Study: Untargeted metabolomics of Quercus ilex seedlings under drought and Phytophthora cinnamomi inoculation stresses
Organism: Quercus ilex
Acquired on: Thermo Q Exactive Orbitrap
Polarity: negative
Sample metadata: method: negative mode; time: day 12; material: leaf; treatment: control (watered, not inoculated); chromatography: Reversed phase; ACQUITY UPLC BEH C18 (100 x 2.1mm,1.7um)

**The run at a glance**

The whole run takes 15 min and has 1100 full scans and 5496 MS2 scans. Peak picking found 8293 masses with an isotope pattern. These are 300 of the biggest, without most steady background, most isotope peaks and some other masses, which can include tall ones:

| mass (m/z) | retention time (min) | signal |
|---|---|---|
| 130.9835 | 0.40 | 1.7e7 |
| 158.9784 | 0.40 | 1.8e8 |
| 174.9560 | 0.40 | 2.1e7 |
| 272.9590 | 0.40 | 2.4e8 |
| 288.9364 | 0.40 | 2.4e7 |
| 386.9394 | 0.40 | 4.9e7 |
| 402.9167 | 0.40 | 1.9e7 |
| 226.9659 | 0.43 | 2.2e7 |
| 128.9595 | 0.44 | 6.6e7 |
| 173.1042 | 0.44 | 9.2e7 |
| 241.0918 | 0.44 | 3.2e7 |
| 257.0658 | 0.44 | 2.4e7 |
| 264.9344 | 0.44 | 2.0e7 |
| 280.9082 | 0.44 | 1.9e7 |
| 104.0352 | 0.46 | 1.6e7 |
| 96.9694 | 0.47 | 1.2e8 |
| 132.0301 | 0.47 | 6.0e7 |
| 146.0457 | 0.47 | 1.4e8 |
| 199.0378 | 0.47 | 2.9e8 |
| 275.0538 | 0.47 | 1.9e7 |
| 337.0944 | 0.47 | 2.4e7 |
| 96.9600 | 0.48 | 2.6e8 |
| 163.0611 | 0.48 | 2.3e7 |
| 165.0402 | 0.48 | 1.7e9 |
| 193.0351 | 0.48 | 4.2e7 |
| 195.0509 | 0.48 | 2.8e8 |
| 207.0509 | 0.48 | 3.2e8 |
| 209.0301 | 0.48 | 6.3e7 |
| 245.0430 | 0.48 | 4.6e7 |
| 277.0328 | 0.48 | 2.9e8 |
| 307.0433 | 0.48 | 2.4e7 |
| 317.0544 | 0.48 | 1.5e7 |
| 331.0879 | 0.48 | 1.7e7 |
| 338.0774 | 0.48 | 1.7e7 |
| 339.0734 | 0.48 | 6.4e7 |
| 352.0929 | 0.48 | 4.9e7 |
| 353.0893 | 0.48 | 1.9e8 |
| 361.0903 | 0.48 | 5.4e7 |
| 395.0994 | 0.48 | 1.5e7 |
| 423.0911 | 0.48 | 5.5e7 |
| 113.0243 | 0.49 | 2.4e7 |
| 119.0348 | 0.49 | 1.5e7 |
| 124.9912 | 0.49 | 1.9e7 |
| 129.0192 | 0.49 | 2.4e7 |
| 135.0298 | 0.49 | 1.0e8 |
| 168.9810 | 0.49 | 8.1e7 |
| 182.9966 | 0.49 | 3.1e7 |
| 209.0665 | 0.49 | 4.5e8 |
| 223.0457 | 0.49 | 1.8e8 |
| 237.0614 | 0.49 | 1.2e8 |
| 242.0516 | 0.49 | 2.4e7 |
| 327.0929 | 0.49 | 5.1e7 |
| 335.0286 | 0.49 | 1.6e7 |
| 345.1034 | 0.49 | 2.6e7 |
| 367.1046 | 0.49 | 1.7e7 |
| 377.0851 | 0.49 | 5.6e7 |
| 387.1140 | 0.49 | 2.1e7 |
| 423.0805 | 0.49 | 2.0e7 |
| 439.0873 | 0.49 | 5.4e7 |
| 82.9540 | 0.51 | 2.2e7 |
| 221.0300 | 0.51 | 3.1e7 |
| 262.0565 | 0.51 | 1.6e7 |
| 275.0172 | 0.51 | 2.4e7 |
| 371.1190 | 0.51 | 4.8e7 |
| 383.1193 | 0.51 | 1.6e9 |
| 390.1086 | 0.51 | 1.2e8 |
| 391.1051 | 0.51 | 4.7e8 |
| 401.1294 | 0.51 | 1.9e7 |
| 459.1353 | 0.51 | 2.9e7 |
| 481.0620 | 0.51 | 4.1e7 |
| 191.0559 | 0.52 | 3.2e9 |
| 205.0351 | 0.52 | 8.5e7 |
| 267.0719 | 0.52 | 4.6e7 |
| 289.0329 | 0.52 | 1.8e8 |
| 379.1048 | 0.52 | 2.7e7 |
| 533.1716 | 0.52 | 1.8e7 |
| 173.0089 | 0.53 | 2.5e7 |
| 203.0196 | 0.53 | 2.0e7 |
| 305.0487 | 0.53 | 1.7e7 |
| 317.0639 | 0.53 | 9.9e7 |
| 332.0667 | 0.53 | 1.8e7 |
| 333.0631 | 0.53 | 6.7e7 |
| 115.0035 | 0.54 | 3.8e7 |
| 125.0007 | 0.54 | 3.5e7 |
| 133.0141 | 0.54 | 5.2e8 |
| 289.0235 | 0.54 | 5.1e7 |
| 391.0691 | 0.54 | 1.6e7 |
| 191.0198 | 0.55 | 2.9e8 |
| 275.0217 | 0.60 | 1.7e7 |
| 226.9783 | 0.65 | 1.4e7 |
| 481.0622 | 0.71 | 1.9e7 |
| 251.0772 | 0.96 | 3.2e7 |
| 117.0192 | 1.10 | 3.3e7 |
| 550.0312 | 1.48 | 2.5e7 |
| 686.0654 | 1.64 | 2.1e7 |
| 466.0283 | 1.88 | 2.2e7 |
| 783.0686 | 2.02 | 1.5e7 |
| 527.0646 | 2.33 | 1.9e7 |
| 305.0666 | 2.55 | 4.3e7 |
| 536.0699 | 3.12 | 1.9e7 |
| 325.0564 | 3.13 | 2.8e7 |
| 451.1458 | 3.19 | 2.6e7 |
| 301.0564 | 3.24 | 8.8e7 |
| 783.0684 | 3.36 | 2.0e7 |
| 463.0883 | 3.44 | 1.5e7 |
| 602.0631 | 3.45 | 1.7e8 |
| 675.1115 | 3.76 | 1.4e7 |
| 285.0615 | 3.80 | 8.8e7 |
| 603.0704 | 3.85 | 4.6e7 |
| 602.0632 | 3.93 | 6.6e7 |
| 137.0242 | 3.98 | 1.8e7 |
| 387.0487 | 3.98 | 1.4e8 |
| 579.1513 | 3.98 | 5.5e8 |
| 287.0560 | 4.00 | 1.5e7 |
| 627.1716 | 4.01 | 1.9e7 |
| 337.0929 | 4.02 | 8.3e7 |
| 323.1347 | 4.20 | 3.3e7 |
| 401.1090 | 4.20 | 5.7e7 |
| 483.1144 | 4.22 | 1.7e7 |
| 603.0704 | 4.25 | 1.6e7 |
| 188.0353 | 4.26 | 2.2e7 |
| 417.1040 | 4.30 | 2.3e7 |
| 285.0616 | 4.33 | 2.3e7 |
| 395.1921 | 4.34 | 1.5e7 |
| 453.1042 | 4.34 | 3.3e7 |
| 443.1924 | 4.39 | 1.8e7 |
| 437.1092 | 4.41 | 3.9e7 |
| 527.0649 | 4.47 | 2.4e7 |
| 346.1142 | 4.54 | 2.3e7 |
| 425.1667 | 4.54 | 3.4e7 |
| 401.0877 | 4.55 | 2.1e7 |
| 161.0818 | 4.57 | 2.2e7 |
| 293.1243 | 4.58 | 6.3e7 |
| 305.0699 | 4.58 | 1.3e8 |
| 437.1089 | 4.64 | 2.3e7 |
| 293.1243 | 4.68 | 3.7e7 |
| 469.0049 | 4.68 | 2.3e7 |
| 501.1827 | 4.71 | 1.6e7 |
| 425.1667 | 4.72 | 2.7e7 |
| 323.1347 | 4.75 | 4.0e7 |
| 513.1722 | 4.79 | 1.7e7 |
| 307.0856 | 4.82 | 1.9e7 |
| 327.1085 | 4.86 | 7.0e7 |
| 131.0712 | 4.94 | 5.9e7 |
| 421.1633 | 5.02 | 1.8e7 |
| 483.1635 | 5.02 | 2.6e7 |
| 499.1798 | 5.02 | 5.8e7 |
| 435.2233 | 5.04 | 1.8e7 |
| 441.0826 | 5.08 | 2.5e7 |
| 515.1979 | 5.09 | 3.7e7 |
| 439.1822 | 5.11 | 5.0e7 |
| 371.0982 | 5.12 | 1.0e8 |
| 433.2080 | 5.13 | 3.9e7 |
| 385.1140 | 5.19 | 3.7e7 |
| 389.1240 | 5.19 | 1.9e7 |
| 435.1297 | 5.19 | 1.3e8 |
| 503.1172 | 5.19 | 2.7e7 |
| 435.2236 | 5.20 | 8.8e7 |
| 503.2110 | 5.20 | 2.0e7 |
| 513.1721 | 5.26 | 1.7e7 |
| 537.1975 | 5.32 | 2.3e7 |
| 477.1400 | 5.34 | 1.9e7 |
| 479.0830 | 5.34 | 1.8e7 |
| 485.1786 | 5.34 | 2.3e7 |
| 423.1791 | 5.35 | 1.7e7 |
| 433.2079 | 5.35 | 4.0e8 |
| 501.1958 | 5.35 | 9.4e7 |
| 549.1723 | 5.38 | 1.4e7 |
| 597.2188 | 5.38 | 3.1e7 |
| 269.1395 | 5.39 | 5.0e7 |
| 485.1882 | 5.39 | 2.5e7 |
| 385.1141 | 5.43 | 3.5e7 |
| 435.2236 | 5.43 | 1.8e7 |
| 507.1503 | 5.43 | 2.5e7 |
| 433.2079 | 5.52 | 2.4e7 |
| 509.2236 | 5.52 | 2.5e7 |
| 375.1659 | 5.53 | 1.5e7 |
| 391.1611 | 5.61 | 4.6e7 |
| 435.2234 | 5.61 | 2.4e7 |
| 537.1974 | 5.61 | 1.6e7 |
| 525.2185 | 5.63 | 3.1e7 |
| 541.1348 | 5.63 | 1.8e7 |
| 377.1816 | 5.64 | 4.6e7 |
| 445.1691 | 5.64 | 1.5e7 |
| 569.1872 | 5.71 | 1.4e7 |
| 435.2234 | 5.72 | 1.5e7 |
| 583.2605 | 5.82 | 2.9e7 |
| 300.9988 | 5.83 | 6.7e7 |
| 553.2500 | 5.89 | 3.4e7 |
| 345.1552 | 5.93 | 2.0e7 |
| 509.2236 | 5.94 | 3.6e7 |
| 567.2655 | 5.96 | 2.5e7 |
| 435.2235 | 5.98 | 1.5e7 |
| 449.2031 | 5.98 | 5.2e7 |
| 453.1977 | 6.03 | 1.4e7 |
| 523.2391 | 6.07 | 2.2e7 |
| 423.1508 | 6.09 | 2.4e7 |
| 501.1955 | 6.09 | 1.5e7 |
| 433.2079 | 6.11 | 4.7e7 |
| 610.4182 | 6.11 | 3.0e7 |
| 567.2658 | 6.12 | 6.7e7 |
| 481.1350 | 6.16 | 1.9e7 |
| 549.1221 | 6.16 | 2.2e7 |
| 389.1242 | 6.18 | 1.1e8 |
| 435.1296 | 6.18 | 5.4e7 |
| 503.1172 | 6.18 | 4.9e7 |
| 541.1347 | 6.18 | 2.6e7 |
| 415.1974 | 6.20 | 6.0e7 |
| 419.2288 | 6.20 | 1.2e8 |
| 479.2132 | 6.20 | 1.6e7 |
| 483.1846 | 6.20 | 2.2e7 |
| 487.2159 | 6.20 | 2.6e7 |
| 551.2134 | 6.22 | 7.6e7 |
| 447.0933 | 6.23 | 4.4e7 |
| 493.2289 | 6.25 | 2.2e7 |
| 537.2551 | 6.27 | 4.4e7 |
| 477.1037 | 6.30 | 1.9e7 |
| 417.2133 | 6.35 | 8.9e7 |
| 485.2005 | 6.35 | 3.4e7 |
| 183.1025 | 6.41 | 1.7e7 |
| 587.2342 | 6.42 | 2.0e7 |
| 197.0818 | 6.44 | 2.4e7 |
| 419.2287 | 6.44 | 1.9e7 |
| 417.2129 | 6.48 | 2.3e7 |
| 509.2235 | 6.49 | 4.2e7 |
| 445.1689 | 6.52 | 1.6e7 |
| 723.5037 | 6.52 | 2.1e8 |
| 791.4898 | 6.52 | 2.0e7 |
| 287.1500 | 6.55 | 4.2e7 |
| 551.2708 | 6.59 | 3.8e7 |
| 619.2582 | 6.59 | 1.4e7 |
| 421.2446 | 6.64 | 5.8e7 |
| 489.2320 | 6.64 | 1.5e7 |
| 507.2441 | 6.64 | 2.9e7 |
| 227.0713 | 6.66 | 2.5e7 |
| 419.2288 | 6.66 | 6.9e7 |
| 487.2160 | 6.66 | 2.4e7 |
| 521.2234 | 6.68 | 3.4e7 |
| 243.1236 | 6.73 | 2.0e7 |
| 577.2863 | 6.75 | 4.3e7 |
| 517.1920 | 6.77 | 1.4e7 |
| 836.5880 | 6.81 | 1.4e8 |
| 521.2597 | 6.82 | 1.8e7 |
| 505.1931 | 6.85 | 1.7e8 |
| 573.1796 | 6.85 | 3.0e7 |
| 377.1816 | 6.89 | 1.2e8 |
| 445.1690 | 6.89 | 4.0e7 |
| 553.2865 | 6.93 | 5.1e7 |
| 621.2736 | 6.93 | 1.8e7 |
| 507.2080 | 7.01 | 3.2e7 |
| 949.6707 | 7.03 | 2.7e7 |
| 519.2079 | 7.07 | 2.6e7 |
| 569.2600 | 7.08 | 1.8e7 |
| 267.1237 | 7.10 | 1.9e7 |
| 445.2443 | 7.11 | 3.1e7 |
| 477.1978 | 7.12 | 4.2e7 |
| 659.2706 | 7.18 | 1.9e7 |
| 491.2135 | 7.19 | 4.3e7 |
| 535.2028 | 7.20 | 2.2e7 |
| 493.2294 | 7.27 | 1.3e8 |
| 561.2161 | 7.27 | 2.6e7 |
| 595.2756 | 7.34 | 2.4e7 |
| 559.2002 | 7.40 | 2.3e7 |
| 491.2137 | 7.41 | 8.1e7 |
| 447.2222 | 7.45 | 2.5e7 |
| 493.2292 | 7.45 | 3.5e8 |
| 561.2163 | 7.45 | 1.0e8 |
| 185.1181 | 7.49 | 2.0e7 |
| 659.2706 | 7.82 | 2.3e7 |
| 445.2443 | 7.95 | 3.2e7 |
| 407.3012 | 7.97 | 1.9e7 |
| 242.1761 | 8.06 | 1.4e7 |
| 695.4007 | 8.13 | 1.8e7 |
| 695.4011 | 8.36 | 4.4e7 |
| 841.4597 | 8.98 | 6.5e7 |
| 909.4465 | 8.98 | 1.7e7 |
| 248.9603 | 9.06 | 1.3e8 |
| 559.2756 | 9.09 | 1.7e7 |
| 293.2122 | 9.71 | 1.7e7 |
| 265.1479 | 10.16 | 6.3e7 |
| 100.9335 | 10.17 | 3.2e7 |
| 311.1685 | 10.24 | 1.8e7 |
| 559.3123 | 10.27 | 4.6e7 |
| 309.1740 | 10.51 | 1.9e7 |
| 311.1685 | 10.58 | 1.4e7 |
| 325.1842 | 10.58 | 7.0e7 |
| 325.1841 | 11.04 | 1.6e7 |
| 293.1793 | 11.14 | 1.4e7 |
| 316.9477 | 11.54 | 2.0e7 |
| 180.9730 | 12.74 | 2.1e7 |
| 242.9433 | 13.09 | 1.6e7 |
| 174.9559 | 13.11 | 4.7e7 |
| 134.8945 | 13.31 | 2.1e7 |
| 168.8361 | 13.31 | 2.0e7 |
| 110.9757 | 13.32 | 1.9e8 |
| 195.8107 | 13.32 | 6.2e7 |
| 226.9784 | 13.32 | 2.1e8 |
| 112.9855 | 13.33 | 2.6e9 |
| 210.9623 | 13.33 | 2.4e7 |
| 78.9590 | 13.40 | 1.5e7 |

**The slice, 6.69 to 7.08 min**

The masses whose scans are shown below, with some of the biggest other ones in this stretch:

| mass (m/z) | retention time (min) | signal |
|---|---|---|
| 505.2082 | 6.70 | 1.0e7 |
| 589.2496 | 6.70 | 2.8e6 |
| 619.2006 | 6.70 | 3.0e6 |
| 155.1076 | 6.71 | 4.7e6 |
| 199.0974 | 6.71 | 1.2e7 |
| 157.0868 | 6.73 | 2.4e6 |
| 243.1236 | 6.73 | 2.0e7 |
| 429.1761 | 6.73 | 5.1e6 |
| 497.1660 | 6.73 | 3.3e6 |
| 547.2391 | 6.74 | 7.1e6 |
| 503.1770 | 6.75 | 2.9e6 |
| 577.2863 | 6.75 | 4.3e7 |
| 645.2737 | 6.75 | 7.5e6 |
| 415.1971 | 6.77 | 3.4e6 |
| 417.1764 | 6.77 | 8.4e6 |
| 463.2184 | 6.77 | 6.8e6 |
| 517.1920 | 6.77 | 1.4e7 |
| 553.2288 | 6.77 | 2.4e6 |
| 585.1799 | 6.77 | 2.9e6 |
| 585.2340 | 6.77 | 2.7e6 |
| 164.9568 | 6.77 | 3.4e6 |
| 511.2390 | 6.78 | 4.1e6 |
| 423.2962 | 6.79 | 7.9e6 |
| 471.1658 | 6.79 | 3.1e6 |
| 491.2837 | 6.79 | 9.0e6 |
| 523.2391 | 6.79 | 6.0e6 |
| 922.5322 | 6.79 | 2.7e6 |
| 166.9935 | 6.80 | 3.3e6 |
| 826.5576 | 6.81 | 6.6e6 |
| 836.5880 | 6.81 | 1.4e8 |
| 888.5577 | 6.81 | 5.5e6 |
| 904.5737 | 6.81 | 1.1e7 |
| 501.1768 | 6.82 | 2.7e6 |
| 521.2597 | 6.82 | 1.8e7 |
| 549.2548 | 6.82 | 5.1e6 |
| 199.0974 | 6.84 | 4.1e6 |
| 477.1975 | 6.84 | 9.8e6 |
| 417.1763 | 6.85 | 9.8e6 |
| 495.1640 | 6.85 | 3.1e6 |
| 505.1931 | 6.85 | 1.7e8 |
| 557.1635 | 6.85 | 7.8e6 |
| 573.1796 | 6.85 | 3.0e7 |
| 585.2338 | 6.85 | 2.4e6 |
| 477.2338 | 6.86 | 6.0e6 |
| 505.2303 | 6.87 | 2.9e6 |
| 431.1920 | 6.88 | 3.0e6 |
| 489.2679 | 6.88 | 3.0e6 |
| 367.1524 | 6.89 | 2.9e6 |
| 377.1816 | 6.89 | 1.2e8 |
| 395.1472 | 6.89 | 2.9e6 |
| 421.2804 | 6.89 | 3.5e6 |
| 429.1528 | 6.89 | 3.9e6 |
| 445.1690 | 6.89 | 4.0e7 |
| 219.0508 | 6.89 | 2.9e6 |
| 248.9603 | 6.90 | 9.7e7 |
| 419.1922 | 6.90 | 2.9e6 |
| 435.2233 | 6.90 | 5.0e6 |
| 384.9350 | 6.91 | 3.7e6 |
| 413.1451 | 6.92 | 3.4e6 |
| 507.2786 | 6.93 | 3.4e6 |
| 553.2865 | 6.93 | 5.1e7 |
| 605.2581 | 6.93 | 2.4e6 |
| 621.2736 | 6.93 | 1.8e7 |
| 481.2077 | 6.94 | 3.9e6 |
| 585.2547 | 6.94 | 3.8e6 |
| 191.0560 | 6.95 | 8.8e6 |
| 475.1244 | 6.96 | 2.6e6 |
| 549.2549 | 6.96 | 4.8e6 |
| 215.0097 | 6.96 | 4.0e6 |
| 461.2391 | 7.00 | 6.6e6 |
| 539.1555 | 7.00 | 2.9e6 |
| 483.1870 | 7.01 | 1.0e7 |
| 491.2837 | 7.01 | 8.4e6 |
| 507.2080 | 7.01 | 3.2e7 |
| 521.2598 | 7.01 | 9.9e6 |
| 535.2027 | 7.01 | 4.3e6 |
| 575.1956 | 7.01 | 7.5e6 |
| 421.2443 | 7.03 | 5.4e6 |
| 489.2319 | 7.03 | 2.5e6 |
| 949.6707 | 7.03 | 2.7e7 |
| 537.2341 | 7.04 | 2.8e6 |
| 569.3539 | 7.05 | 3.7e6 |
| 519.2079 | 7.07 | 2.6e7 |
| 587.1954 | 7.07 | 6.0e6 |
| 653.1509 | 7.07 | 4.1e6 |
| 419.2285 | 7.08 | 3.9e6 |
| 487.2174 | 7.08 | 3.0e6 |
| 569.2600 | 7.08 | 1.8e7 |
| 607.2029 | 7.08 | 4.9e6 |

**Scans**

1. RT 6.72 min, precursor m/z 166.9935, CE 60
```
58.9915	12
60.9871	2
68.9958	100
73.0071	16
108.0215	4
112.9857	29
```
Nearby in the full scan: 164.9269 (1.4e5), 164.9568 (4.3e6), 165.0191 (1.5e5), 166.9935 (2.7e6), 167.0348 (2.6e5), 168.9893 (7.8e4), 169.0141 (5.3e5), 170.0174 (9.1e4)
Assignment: [M-H]- of C3H2F6O, probably Hexafluoro-2-propanol, OC(C(F)(F)F)C(F)(F)F.
Peaks: 68.9958 CF3- (C2HF3O lost)
Chance of each structure for C3H2F6O [M-H]-: Hexafluoro-2-propanol, OC(C(F)(F)F)C(F)(F)F, p=0.72 | other, p=0.28

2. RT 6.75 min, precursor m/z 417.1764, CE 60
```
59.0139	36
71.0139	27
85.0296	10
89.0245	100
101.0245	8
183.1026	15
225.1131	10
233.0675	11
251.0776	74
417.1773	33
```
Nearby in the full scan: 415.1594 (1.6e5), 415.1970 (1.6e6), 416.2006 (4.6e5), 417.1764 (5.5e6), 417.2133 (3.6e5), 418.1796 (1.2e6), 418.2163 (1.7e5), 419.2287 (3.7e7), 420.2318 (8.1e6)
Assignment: Likely formula C19H30O10 ([M-H]-, ion C19H29O10-).
Peaks: 59.0139 C2H3O2- | 71.0139 C3H3O2- | 85.0296 C4H5O2- | 89.0245 C3H5O3- | 101.0245 C4H5O3- | 183.1026 C10H15O3- | 225.1131 C12H17O4- | 233.0675 C9H13O7- | 251.0776 C9H15O8- | 417.1773 precursor

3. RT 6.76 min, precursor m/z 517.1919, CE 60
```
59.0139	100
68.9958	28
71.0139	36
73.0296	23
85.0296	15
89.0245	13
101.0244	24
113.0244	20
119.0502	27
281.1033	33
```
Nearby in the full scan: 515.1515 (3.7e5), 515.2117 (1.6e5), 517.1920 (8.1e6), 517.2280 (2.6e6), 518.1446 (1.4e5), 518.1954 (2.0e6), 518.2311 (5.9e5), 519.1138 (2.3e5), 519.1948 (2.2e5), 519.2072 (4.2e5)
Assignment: The ion is C23H33O13-.
Peaks: 59.0139 C2H3O2- | 71.0139 C3H3O2- | 73.0296 C3H5O2- | 85.0296 C4H5O2- | 89.0245 C3H5O3- | 101.0244 C4H5O3- | 113.0244 C5H5O3- | 119.0502 C8H7O- | 281.1033 C14H17O6-

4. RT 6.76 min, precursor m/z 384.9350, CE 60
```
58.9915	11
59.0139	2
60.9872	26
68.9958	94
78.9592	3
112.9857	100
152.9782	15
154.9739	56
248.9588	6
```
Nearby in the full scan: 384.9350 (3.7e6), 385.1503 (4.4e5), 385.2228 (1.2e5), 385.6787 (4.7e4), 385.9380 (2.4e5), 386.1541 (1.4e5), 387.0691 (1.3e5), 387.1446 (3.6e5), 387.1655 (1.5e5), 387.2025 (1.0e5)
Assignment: Reads as inorganic or metal-containing ion.

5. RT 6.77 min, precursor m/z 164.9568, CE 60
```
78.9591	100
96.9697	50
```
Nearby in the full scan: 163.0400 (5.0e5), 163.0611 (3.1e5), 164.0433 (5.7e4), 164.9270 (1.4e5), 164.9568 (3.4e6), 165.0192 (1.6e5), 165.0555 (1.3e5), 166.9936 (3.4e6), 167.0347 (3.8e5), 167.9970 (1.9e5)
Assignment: [M+Na-2H]- of CH5O6P; best candidate, uncertain: dihydroxymethyl dihydrogen phosphate, O=P(O)(O)OC(O)O. Another ion of the same compound would help confirm this.
Peaks: 78.9591 O3P- (CH3NaO3 lost) | 96.9697 H2O4P- (CHNaO2 lost)

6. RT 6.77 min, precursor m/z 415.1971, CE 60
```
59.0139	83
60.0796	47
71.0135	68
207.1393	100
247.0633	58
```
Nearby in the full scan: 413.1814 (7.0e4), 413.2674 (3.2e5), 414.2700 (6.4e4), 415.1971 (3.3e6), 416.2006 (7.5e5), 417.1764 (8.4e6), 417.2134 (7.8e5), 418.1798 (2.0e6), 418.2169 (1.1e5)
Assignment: Best ion formula, uncertain: C20H31O9-.
Peaks: 59.0139 C2H3O2- | 71.0135 C3H3O2- | 207.1393 C13H19O2-

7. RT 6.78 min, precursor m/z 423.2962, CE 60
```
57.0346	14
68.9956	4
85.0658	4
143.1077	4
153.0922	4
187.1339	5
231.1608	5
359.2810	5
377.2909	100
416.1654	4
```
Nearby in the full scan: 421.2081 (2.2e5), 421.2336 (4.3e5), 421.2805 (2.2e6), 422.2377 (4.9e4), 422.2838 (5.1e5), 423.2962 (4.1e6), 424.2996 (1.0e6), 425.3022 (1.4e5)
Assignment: The ion is C21H43O8-.
Peaks: 57.0346 C3H5O- | 143.1077 C8H15O2- | 187.1339 C10H19O3- | 231.1608 C12H23O4- | 359.2810 C20H39O5- (CH2O2 + H2O lost) | 377.2909 C20H41O6- (CH2O2 lost)

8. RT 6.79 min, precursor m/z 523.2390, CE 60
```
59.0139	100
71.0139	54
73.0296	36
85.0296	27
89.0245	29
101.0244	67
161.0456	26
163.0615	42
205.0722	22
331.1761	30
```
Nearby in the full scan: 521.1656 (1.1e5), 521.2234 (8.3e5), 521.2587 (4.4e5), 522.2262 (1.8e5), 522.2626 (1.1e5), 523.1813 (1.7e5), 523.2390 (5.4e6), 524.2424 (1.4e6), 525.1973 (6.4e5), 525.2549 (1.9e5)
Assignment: The ion is C23H39O13-.
Peaks: 59.0139 C2H3O2- | 71.0139 C3H3O2- | 73.0296 C3H5O2- | 85.0296 C4H5O2- | 89.0245 C3H5O3- | 101.0244 C4H5O3- | 161.0456 C6H9O5- | 163.0615 C6H11O5- | 205.0722 C8H13O6- | 331.1761 C16H27O7-

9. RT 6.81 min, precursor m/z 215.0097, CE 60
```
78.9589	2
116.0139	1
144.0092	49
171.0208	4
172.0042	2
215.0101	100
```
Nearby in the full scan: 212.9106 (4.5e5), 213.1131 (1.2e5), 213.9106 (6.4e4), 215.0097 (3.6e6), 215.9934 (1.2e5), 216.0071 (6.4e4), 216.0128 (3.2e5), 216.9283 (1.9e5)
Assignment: Likely formula C10H4N2O4 ([M-H]-, ion C10H3N2O4-).
Chance of each structure for C10H4N2O4 [M-H]-: pyrrolo[3,4-f]isoindole-1,3,5,7-tetrone, O=c1[nH]c(=O)c2cc3c(=O)[nH]c(=O)c3cc12, p=0.49 | pyrrolo[3,4-e]isoindole-1,3,6,8-tetrone, O=c1[nH]c(=O)c2c1ccc1c(=O)[nH]c(=O)c12, p=0.11 | 3,5-diiminofuro[3,4-f][2]benzofuran-1,7-dione, N=c1oc(=O)c2cc3c(=O)oc(=N)c3cc12, p=0.04 | other, p=0.36

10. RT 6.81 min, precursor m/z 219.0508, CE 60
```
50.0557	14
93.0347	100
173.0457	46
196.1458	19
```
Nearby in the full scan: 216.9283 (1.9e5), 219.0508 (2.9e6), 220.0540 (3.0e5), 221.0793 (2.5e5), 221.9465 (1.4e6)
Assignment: The ion is C8H11O7-.
Peaks: 93.0347 C6H5O- | 173.0457 C7H9O5- (CH2O2 lost)

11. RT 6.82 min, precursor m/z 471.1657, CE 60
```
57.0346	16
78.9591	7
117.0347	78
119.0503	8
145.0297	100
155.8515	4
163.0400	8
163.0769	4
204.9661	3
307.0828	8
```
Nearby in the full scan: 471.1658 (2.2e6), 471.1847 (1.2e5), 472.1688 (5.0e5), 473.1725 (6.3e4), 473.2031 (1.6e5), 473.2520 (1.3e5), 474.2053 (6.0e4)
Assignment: Tentatively CC(=O)CCc1ccc(OC2OC(COC(=O)C=Cc3ccc(O)cc3)C(O)C(O)C2O)cc1 or a related isomer (C25H28O9, [M-H]-).
Peaks: 57.0346 C3H5O- | 117.0347 C8H5O- | 119.0503 C8H7O- | 145.0297 C9H5O2- | 163.0400 C9H7O3- | 163.0769 C10H11O2- | 307.0828 C15H15O7-
Chance of each structure for C25H28O9 [M-H]-: CC(=O)CCc1ccc(OC2OC(COC(=O)C=Cc3ccc(O)cc3)C(O)C(O)C2O)cc1, p=0.36 | CC(=O)CCc1ccc(OC2OC(CO)C(O)C(O)C2OC(=O)C=Cc2ccc(O)cc2)cc1, p=0.19 | other, p=0.45

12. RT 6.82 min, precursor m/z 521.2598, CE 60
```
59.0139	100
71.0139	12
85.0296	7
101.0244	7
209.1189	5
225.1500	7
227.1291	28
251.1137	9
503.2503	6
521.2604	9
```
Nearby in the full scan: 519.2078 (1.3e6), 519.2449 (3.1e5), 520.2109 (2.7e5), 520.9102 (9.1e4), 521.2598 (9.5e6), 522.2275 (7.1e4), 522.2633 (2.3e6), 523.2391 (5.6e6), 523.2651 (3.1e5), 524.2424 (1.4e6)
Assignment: Likely formula C24H42O12 ([M-H]-, ion C24H41O12-).
Peaks: 59.0139 C2H3O2- | 71.0139 C3H3O2- | 85.0296 C4H5O2- | 101.0244 C4H5O3- | 209.1189 C12H17O3- | 225.1500 C13H21O3- | 227.1291 C12H19O4- | 251.1137 C10H19O7- | 503.2503 C24H39O11- (H2O lost) | 521.2604 precursor

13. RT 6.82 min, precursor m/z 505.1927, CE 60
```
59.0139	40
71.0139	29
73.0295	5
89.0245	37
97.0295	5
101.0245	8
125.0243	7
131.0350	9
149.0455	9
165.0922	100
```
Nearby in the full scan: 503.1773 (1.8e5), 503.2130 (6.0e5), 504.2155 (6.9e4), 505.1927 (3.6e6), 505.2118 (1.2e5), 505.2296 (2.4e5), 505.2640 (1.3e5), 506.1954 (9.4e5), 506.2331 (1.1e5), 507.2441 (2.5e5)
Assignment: Likely formula C21H32O11 ([M+HCOO]-, ion C22H33O13-).
Peaks: 59.0139 C2H3O2- | 71.0139 C3H3O2- | 73.0295 C3H5O2- | 89.0245 C3H5O3- | 97.0295 C5H5O2- | 101.0245 C4H5O3- | 125.0243 C6H5O3- | 131.0350 C5H7O4- | 149.0455 C5H9O5- | 165.0922 C10H13O2-
Chance of each structure for C21H32O11 [M+HCOO]-: C=C(C)C1CC=C(C(=O)OC2OC(COC3OCC(O)C(O)C3O)C(O)C(O)C2O)CC1, p=0.20 | CC1(C)C2CC=C(C(=O)OC3OC(COC4OCC(O)C(O)C4O)C(O)C(O)C3O)C1C2, p=0.06 | CC(CCc1ccc(O)cc1)OC1OC(COC2OCC(O)C(O)C2O)C(O)C(O)C1O, p=0.05 | other, p=0.69

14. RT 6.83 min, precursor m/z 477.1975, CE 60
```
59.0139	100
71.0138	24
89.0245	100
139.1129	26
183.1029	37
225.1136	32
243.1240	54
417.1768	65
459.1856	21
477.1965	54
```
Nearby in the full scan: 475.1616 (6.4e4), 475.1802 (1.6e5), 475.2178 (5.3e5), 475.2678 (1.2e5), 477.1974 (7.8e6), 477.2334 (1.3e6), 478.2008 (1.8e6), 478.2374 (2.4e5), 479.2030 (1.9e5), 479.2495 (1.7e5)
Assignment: The ion is C21H33O12-.
Peaks: 59.0139 C2H3O2- | 71.0138 C3H3O2- | 89.0245 C3H5O3- | 139.1129 C9H15O- | 183.1029 C10H15O3- | 225.1136 C12H17O4- | 243.1240 C12H19O5- | 417.1768 C19H29O10- (C2H4O2 lost) | 477.1965 precursor

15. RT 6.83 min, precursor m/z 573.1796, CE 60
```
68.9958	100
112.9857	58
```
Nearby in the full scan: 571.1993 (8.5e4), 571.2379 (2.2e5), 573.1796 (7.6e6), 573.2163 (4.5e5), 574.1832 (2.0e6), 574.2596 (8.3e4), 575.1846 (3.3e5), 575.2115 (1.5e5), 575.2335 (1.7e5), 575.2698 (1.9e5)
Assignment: Elutes with scan 13, and together they fit one molecule, C21H32O11, as [M+HCOO]- there and [M+HCOO+HCOONa]- here. So this ion is probably C23H34NaO15-.
Peaks: 68.9958 CH2NaO2- | 112.9857 C2H2NaO4-

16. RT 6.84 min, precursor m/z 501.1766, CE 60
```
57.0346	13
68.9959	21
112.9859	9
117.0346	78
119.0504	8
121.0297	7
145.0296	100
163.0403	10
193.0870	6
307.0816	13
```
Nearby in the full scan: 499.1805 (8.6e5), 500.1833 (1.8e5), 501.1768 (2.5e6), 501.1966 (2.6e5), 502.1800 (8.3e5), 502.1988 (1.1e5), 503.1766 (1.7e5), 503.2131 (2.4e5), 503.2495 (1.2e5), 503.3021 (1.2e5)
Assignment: Likely formula C26H30O10 ([M-H]-, ion C26H29O10-).
Peaks: 57.0346 C3H5O- | 117.0346 C8H5O- | 119.0504 C8H7O- | 121.0297 C7H5O2- | 145.0296 C9H5O2- | 163.0403 C9H7O3- | 193.0870 C11H13O3-

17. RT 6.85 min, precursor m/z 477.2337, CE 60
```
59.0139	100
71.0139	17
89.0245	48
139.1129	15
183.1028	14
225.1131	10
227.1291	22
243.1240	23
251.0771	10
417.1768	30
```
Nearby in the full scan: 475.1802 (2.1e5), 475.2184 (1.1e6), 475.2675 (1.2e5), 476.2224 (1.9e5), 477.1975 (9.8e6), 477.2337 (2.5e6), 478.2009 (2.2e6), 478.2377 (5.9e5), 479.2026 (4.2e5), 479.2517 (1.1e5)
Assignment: The ion is C22H37O11-.
Peaks: 59.0139 C2H3O2- | 71.0139 C3H3O2- | 89.0245 C3H5O3- | 139.1129 C9H15O- | 183.1028 C10H15O3- | 225.1131 C12H17O4- | 227.1291 C12H19O4- | 243.1240 C12H19O5- | 251.0771 C9H15O8- | 417.1768 C19H29O10- (C3H8O lost)

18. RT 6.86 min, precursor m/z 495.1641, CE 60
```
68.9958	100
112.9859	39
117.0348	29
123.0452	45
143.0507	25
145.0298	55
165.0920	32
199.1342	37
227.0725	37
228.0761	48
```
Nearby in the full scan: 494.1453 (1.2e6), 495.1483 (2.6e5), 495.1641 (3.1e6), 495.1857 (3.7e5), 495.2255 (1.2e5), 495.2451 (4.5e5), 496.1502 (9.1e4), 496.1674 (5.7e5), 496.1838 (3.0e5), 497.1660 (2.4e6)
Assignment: Comes out with scan 13, and together they fit one molecule, C21H32O11, as [M+HCOO]- there and [M+Cl]- here. That would make the ion C21H32ClO11-.
Peaks: 117.0348 C8H5O- | 123.0452 C7H7O2- | 143.0507 C10H7O- | 145.0298 C9H5O2- | 165.0920 C10H13O2- | 199.1342 C11H19O3- | 227.0725 C14H11O3-

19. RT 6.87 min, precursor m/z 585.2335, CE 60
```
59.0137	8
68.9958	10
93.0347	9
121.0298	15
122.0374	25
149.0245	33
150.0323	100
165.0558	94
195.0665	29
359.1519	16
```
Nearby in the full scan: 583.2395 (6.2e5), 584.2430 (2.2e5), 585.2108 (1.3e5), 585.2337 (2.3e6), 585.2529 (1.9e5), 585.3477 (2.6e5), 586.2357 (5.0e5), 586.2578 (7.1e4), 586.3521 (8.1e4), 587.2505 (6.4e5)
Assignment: Likely formula C31H38O11 ([M-H]-, ion C31H37O11-).
Peaks: 59.0137 C2H3O2- | 93.0347 C6H5O- | 121.0298 C7H5O2- | 122.0374 C7H6O2-• | 149.0245 C8H5O3- | 150.0323 C8H6O3-• | 165.0558 C9H9O3- | 195.0665 C10H11O4-
Chance of each structure for C31H38O11 [M-H]-: COc1cc(C(O)C(CO)Oc2c(OC)cc(C3Oc4c(OC)cc(CCCO)cc4C3CO)cc2OC)ccc1O, p=0.28 | other, p=0.72

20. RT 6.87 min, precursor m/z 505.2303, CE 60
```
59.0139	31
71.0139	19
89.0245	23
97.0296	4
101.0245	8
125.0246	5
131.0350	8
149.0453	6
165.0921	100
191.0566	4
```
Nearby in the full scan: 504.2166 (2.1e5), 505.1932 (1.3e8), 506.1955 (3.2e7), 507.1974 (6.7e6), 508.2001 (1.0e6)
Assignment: Best ion formula, uncertain: C23H37O12-. Another ion of the same compound would help confirm this. The spectrum may be mixed.
Peaks: 59.0139 C2H3O2- | 71.0139 C3H3O2- | 89.0245 C3H5O3- | 97.0296 C5H5O2- | 101.0245 C4H5O3- | 125.0246 C6H5O3- | 131.0350 C5H7O4- | 149.0453 C5H9O5- | 165.0921 C10H13O2-

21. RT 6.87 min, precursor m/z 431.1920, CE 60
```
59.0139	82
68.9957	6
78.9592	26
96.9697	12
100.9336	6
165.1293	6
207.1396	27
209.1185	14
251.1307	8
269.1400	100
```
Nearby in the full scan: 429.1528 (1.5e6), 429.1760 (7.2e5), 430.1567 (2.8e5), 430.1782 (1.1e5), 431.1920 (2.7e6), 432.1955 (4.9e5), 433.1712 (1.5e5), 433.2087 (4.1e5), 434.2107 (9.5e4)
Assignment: Likely formula C20H32O10 ([M-H]-, ion C20H31O10-).
Peaks: 59.0139 C2H3O2- | 165.1293 C11H17O- | 207.1396 C13H19O2- | 209.1185 C12H17O3- | 269.1400 C14H21O5-

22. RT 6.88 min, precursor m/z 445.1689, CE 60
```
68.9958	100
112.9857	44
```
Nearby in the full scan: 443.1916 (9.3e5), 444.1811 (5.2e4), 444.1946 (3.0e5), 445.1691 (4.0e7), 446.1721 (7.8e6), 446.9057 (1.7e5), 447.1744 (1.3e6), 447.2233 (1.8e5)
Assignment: The ion is C18H30NaO11-. Another ion of the same compound would help confirm this.
Peaks: 68.9958 CH2NaO2- | 112.9857 C2H2NaO4-

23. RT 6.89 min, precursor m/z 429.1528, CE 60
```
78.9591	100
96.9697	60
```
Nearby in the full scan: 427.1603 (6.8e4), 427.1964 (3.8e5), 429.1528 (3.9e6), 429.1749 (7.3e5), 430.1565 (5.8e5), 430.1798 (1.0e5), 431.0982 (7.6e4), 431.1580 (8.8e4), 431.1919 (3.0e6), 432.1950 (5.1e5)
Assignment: Likely formula C16H31O11P ([M-H]-, ion C16H30O11P-).
Peaks: 78.9591 O3P- | 96.9697 H2O4P-

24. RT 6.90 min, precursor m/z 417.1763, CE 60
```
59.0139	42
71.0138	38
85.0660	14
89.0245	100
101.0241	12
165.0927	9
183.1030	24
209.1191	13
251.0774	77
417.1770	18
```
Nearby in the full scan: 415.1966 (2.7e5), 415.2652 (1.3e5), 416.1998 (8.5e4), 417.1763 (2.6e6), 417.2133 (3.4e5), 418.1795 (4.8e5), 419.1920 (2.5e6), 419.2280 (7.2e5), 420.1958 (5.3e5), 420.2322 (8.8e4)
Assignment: Comes out with scan 14, which has this ion among its fragments, so it may be a piece broken off in the ion source. From this scan alone: The ion is C19H29O10-.
Peaks: 59.0139 C2H3O2- | 71.0138 C3H3O2- | 85.0660 C5H9O- | 89.0245 C3H5O3- | 101.0241 C4H5O3- | 165.0927 C10H13O2- | 183.1030 C10H15O3- | 209.1191 C12H17O3- | 251.0774 C9H15O8- | 417.1770 precursor

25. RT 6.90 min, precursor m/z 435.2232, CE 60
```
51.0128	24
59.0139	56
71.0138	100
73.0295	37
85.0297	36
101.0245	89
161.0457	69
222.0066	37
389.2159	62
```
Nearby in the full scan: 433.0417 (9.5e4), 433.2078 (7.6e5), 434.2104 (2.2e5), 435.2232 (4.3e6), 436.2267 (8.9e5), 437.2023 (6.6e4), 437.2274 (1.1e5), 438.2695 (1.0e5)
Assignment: The ion is C20H35O10-. Likely class: Prenol lipids.
Peaks: 59.0139 C2H3O2- | 71.0138 C3H3O2- | 73.0295 C3H5O2- | 85.0297 C4H5O2- | 101.0245 C4H5O3- | 161.0457 C6H9O5-

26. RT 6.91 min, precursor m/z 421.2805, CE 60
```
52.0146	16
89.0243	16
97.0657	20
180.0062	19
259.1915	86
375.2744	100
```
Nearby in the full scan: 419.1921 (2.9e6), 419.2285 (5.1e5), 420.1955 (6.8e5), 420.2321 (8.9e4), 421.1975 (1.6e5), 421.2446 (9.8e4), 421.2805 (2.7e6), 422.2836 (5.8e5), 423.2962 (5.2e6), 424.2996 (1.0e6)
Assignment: The ion is C21H41O8-. Likely class: Prenol lipids.
Peaks: 89.0243 C3H5O3- | 97.0657 C6H9O- | 259.1915 C14H27O4- | 375.2744 C20H39O6- (CH2O2 lost)

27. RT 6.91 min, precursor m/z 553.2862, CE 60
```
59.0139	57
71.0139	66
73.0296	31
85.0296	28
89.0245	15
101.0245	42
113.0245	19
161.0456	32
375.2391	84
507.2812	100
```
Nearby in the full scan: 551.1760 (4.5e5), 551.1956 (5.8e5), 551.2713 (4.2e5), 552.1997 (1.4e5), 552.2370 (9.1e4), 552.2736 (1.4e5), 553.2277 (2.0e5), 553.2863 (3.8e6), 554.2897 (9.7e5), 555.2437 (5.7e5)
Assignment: Level 3: related to the [M+HCOO]- ion of a known compound, CC(O)C=CC1C(C)CC(OC2OC(COC3OCC(O)(CO)C3O)C(O)C(O)C2O)CC1(C)C, with +H2 (+2.0157 Da). Ion C25H45O13-, neutral C24H44O11. The scaffold is a hypothesis.
Peaks: 59.0139 C2H3O2- | 71.0139 C3H3O2- | 73.0296 C3H5O2- | 85.0296 C4H5O2- | 89.0245 C3H5O3- | 101.0245 C4H5O3- | 113.0245 C5H5O3- | 375.2391 C19H35O7- | 507.2812 C24H43O11- (CH2O2 lost)

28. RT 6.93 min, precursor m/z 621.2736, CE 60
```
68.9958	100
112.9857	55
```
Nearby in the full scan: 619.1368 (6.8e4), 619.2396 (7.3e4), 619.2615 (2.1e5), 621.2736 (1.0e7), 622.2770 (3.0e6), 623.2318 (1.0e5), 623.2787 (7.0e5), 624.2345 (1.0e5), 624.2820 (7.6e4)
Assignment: Appears at about the same time as scan 27, and the two masses fit one molecule, C24H44O11, as [M+HCOO]- there and [M+HCOO+HCOONa]- here. The ion is then C26H46NaO15-.
Peaks: 68.9958 CH2NaO2- | 112.9857 C2H2NaO4-

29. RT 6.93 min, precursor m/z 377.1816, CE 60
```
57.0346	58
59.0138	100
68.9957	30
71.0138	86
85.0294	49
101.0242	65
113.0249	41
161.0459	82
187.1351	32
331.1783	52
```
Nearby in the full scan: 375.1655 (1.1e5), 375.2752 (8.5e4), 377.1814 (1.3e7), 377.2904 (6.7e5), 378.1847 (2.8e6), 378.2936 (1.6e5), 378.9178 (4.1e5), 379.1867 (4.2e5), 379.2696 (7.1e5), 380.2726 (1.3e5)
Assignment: The ion is C17H29O9-. Likely class: Prenol lipids.
Peaks: 57.0346 C3H5O- | 59.0138 C2H3O2- | 71.0138 C3H3O2- | 85.0294 C4H5O2- | 101.0242 C4H5O3- | 113.0249 C5H5O3- | 161.0459 C6H9O5- | 187.1351 C10H19O3-

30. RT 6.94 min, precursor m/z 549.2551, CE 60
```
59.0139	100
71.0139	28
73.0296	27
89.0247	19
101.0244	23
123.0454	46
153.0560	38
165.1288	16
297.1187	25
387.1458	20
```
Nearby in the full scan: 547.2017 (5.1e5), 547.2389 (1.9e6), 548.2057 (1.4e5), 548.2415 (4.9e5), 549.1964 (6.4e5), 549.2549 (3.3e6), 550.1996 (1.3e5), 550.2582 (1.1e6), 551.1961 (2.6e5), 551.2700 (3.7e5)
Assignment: The ion is C25H41O13-.
Peaks: 59.0139 C2H3O2- | 71.0139 C3H3O2- | 73.0296 C3H5O2- | 89.0247 C3H5O3- | 101.0244 C4H5O3- | 123.0454 C7H7O2- | 153.0560 C8H9O3- | 165.1288 C11H17O- | 297.1187 C11H21O9-

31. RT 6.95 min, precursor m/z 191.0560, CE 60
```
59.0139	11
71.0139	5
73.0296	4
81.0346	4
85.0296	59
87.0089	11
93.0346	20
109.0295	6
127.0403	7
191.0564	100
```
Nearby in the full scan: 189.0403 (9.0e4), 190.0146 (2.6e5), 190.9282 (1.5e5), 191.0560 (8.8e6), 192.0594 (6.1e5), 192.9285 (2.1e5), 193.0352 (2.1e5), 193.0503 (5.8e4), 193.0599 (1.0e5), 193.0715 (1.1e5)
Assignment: Quinic acid, C7H12O6, [M-H]-, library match (level 2). SMILES O=C(O)C1(O)CC(O)C(O)C(O)C1. (Organooxygen compounds).
Peaks: 59.0139 C2H3O2- acetate or sugar cross-ring ion | 71.0139 C3H3O2- | 73.0296 C3H5O2- | 81.0346 C5H5O- | 85.0296 C4H5O2- | 87.0089 C3H3O3- | 93.0346 C6H5O- | 109.0295 C6H5O2- | 127.0403 C6H7O3- (CH2O2 + H2O lost) | 191.0564 precursor

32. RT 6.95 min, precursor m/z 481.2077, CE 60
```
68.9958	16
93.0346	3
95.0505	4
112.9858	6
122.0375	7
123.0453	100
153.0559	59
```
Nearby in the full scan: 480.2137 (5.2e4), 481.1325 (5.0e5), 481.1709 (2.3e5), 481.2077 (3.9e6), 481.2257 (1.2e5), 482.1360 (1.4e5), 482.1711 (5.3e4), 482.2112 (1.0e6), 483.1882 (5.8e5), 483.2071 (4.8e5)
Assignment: The ion is C24H33O10-.
Peaks: 123.0453 C7H7O2- | 153.0559 C8H9O3-

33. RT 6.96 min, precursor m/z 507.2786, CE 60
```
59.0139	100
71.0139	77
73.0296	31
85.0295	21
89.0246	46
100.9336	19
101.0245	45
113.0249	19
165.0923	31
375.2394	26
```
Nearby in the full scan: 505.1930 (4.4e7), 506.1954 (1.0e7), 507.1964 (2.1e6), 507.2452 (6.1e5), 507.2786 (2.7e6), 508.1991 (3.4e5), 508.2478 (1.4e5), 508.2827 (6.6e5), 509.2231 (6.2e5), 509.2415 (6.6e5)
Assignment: Likely formula C24H44O11 ([M-H]-, ion C24H43O11-).
Peaks: 59.0139 C2H3O2- | 71.0139 C3H3O2- | 73.0296 C3H5O2- | 85.0295 C4H5O2- | 89.0246 C3H5O3- | 101.0245 C4H5O3- | 113.0249 C5H5O3- | 165.0923 C10H13O2- | 375.2394 C19H35O7-

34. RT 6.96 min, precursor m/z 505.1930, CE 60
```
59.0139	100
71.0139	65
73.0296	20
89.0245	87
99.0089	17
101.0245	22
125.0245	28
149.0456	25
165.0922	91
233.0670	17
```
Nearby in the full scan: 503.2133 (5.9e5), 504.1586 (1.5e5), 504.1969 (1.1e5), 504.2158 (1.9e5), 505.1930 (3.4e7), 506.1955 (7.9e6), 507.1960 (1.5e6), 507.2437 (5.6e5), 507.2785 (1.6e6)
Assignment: Likely formula C21H32O11 ([M+HCOO]-, ion C22H33O13-).
Peaks: 59.0139 C2H3O2- | 71.0139 C3H3O2- | 73.0296 C3H5O2- | 89.0245 C3H5O3- | 99.0089 C4H3O3- | 101.0245 C4H5O3- | 125.0245 C6H5O3- | 149.0456 C5H9O5- | 165.0922 C10H13O2- | 233.0670 C9H13O7-
Chance of each structure for C21H32O11 [M+HCOO]-: C=C(C)C1CC=C(C(=O)OC2OC(COC3OCC(O)C(O)C3O)C(O)C(O)C2O)CC1, p=0.20 | CC1(C)C2CC=C(C(=O)OC3OC(COC4OCC(O)C(O)C4O)C(O)C(O)C3O)C1C2, p=0.06 | CC(CCc1ccc(O)cc1)OC1OC(COC2OCC(O)C(O)C2O)C(O)C(O)C1O, p=0.05 | other, p=0.69

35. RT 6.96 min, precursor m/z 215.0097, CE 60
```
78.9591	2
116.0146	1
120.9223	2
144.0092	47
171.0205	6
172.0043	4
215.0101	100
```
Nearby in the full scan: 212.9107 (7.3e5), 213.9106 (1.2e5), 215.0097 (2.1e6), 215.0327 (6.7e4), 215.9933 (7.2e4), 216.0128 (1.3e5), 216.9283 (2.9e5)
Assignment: Likely formula C10H4N2O4 ([M-H]-, ion C10H3N2O4-).
Chance of each structure for C10H4N2O4 [M-H]-: pyrrolo[3,4-f]isoindole-1,3,5,7-tetrone, O=c1[nH]c(=O)c2cc3c(=O)[nH]c(=O)c3cc12, p=0.49 | pyrrolo[3,4-e]isoindole-1,3,6,8-tetrone, O=c1[nH]c(=O)c2c1ccc1c(=O)[nH]c(=O)c12, p=0.11 | 3,5-diiminofuro[3,4-f][2]benzofuran-1,7-dione, N=c1oc(=O)c2cc3c(=O)oc(=N)c3cc12, p=0.04 | other, p=0.36

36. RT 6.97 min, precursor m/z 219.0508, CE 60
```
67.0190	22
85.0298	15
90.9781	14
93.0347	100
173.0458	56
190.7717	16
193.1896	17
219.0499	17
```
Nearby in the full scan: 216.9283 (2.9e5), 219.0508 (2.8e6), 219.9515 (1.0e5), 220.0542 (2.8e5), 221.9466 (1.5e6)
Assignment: The ion is C8H11O7-.
Peaks: 67.0190 C4H3O- | 85.0298 C4H5O2- | 93.0347 C6H5O- | 173.0458 C7H9O5- (CH2O2 lost) | 219.0499 precursor

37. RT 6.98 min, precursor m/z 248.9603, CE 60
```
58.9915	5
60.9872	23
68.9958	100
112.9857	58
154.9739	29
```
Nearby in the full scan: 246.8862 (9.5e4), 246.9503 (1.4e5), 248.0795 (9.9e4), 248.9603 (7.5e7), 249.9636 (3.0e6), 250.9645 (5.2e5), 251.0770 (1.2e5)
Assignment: The ion is C4F6NaO4-. Another ion of the same compound would help confirm this.
Peaks: 68.9958 CF3- | 112.9857 C2F3O2- | 154.9739 C2F4NaO2- (C2F2O2 lost)

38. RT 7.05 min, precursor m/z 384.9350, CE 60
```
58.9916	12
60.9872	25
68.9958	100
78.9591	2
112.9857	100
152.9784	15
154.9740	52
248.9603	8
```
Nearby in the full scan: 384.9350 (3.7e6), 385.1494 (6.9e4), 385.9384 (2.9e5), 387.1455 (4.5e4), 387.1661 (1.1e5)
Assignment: Reads as inorganic or metal-containing ion.

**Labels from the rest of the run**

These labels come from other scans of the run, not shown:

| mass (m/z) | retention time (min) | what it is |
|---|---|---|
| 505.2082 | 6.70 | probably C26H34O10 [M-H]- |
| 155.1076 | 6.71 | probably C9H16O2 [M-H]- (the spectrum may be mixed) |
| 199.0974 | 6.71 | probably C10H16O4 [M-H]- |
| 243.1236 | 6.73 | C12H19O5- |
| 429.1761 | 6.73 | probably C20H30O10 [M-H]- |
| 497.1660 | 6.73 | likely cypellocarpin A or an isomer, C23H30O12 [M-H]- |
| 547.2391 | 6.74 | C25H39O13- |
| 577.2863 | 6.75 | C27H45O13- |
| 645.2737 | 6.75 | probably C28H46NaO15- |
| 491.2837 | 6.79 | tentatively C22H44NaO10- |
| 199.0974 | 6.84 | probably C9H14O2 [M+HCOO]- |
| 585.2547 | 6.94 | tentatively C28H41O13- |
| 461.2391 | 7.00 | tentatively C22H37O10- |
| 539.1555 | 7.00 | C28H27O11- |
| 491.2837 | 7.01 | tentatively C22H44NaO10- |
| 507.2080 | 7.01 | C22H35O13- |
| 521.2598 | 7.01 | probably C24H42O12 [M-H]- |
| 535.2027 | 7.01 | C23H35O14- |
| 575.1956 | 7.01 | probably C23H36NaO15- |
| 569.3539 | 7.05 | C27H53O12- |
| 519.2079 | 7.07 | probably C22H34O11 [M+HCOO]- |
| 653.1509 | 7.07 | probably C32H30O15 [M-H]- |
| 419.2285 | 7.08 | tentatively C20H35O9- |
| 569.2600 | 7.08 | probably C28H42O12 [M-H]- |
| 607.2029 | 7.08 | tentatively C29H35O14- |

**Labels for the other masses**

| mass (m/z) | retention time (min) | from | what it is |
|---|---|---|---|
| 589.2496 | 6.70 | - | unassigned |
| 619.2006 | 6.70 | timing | probably [M+CF3COO]- of the molecule that gives 505.2082 (C26H34O10) |
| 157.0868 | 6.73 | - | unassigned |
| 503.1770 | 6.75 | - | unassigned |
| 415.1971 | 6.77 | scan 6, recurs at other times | tentatively C20H31O9- (perhaps background, or a peak's tail) |
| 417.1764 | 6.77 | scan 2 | probably C19H30O10 [M-H]- |
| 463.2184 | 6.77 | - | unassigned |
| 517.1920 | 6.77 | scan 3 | C23H33O13- |
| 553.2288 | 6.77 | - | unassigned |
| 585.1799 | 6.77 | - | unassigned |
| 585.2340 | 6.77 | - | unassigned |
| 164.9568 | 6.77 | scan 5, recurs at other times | tentatively dihydroxymethyl dihydrogen phosphate, CH5O6P [M+Na-2H]- (perhaps background, or a peak's tail) |
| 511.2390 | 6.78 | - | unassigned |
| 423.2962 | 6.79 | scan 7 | C21H43O8- |
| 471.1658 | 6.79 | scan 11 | tentatively CC(=O)CCc1ccc(OC2OC(COC(=O)C=Cc3ccc(O)cc3)C(O)C(O)C2O)cc1 or an isomer, C25H28O9 [M-H]- |
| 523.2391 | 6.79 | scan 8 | C23H39O13- |
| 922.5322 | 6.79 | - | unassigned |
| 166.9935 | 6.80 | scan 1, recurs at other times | likely Hexafluoro-2-propanol, C3H2F6O [M-H]- (perhaps background, or a peak's tail) |
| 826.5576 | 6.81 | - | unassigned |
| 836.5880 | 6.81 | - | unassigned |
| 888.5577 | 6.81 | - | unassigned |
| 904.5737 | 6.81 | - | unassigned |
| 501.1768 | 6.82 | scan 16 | probably C26H30O10 [M-H]- |
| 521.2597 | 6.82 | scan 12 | probably C24H42O12 [M-H]- |
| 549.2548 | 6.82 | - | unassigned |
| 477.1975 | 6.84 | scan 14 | C21H33O12- |
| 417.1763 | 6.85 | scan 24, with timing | C19H29O10-, probably an in-source fragment of the molecule that gives 477.1975 (C21H33O12-) |
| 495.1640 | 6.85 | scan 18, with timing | probably [M+Cl]- of the molecule that gives 505.1931 (C21H32O11) |
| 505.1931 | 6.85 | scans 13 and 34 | probably C21H32O11 [M+HCOO]- |
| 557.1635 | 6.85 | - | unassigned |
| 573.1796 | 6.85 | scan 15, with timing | probably [M+HCOO+HCOONa]- of the molecule that gives 505.1931 (C21H32O11) |
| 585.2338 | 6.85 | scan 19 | probably C31H38O11 [M-H]- |
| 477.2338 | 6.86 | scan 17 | C22H37O11- |
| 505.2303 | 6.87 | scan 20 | tentatively C23H37O12- (the spectrum may be mixed) |
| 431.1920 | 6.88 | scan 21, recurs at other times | probably C20H32O10 [M-H]- (perhaps background, or a peak's tail) |
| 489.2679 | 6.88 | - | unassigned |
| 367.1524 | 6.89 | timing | probably [M+Cl]- of the molecule that gives 377.1816 (C16H28O7) |
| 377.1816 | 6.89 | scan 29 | C17H29O9-, which with 367.1524 and 445.1690 fits [M+HCOO]- of C16H28O7 |
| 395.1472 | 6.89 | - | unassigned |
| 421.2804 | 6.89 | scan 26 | C21H41O8- |
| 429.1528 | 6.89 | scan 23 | probably C16H31O11P [M-H]- |
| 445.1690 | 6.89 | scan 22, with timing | probably [M+HCOO+HCOONa]- of the molecule that gives 377.1816 (C16H28O7) |
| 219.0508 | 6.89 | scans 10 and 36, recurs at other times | C8H11O7- (perhaps background, or a peak's tail) |
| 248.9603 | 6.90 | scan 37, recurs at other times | probably C4F6NaO4- (perhaps background, or a peak's tail) |
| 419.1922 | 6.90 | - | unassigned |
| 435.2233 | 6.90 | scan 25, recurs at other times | C20H35O10- (perhaps background, or a peak's tail) |
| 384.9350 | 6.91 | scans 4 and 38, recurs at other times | probably an inorganic or metal-containing ion (perhaps background, or a peak's tail) |
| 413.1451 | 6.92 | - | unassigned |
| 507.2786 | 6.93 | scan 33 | probably C24H44O11 [M-H]- |
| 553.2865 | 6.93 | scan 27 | probably C24H44O11 [M+HCOO]- |
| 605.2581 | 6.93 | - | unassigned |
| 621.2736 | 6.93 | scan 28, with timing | probably [M+HCOO+HCOONa]- of the molecule that gives 553.2865 (C24H44O11) |
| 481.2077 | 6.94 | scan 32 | C24H33O10- |
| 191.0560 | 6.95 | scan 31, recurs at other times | putatively Quinic acid, C7H12O6 [M-H]- (perhaps background, or a peak's tail) |
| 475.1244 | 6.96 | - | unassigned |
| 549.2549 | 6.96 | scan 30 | C25H41O13- |
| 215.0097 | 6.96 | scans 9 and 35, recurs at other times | probably C10H4N2O4 [M-H]- (perhaps background, or a peak's tail) |
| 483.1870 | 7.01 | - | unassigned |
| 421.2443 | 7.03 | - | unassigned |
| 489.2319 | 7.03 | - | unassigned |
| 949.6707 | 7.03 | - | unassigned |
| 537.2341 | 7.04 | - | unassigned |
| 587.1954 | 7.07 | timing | probably [M+HCOO+HCOONa]- of the molecule that gives 519.2079 (C22H34O11) |
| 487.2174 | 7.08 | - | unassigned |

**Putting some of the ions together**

- At 6.70 min, 2 masses probably come from one molecule, C26H34O10: 505.2082 [M-H]- and 619.2006 [M+CF3COO]-.
- At 6.85 min, 3 masses probably come from one molecule, C21H32O11: 505.1931 [M+HCOO]-, 495.1640 [M+Cl]- and 573.1796 [M+HCOO+HCOONa]-.
- At 6.89 min, 3 masses probably come from one molecule, C16H28O7: 377.1816 [M+HCOO]-, 367.1524 [M+Cl]- and 445.1690 [M+HCOO+HCOONa]-.
- At 6.93 min, 2 masses probably come from one molecule, C24H44O11: 553.2865 [M+HCOO]- and 621.2736 [M+HCOO+HCOONa]-.
- At 7.07 min, 2 masses probably come from one molecule, C22H34O11: 519.2079 [M+HCOO]- and 587.1954 [M+HCOO+HCOONa]-.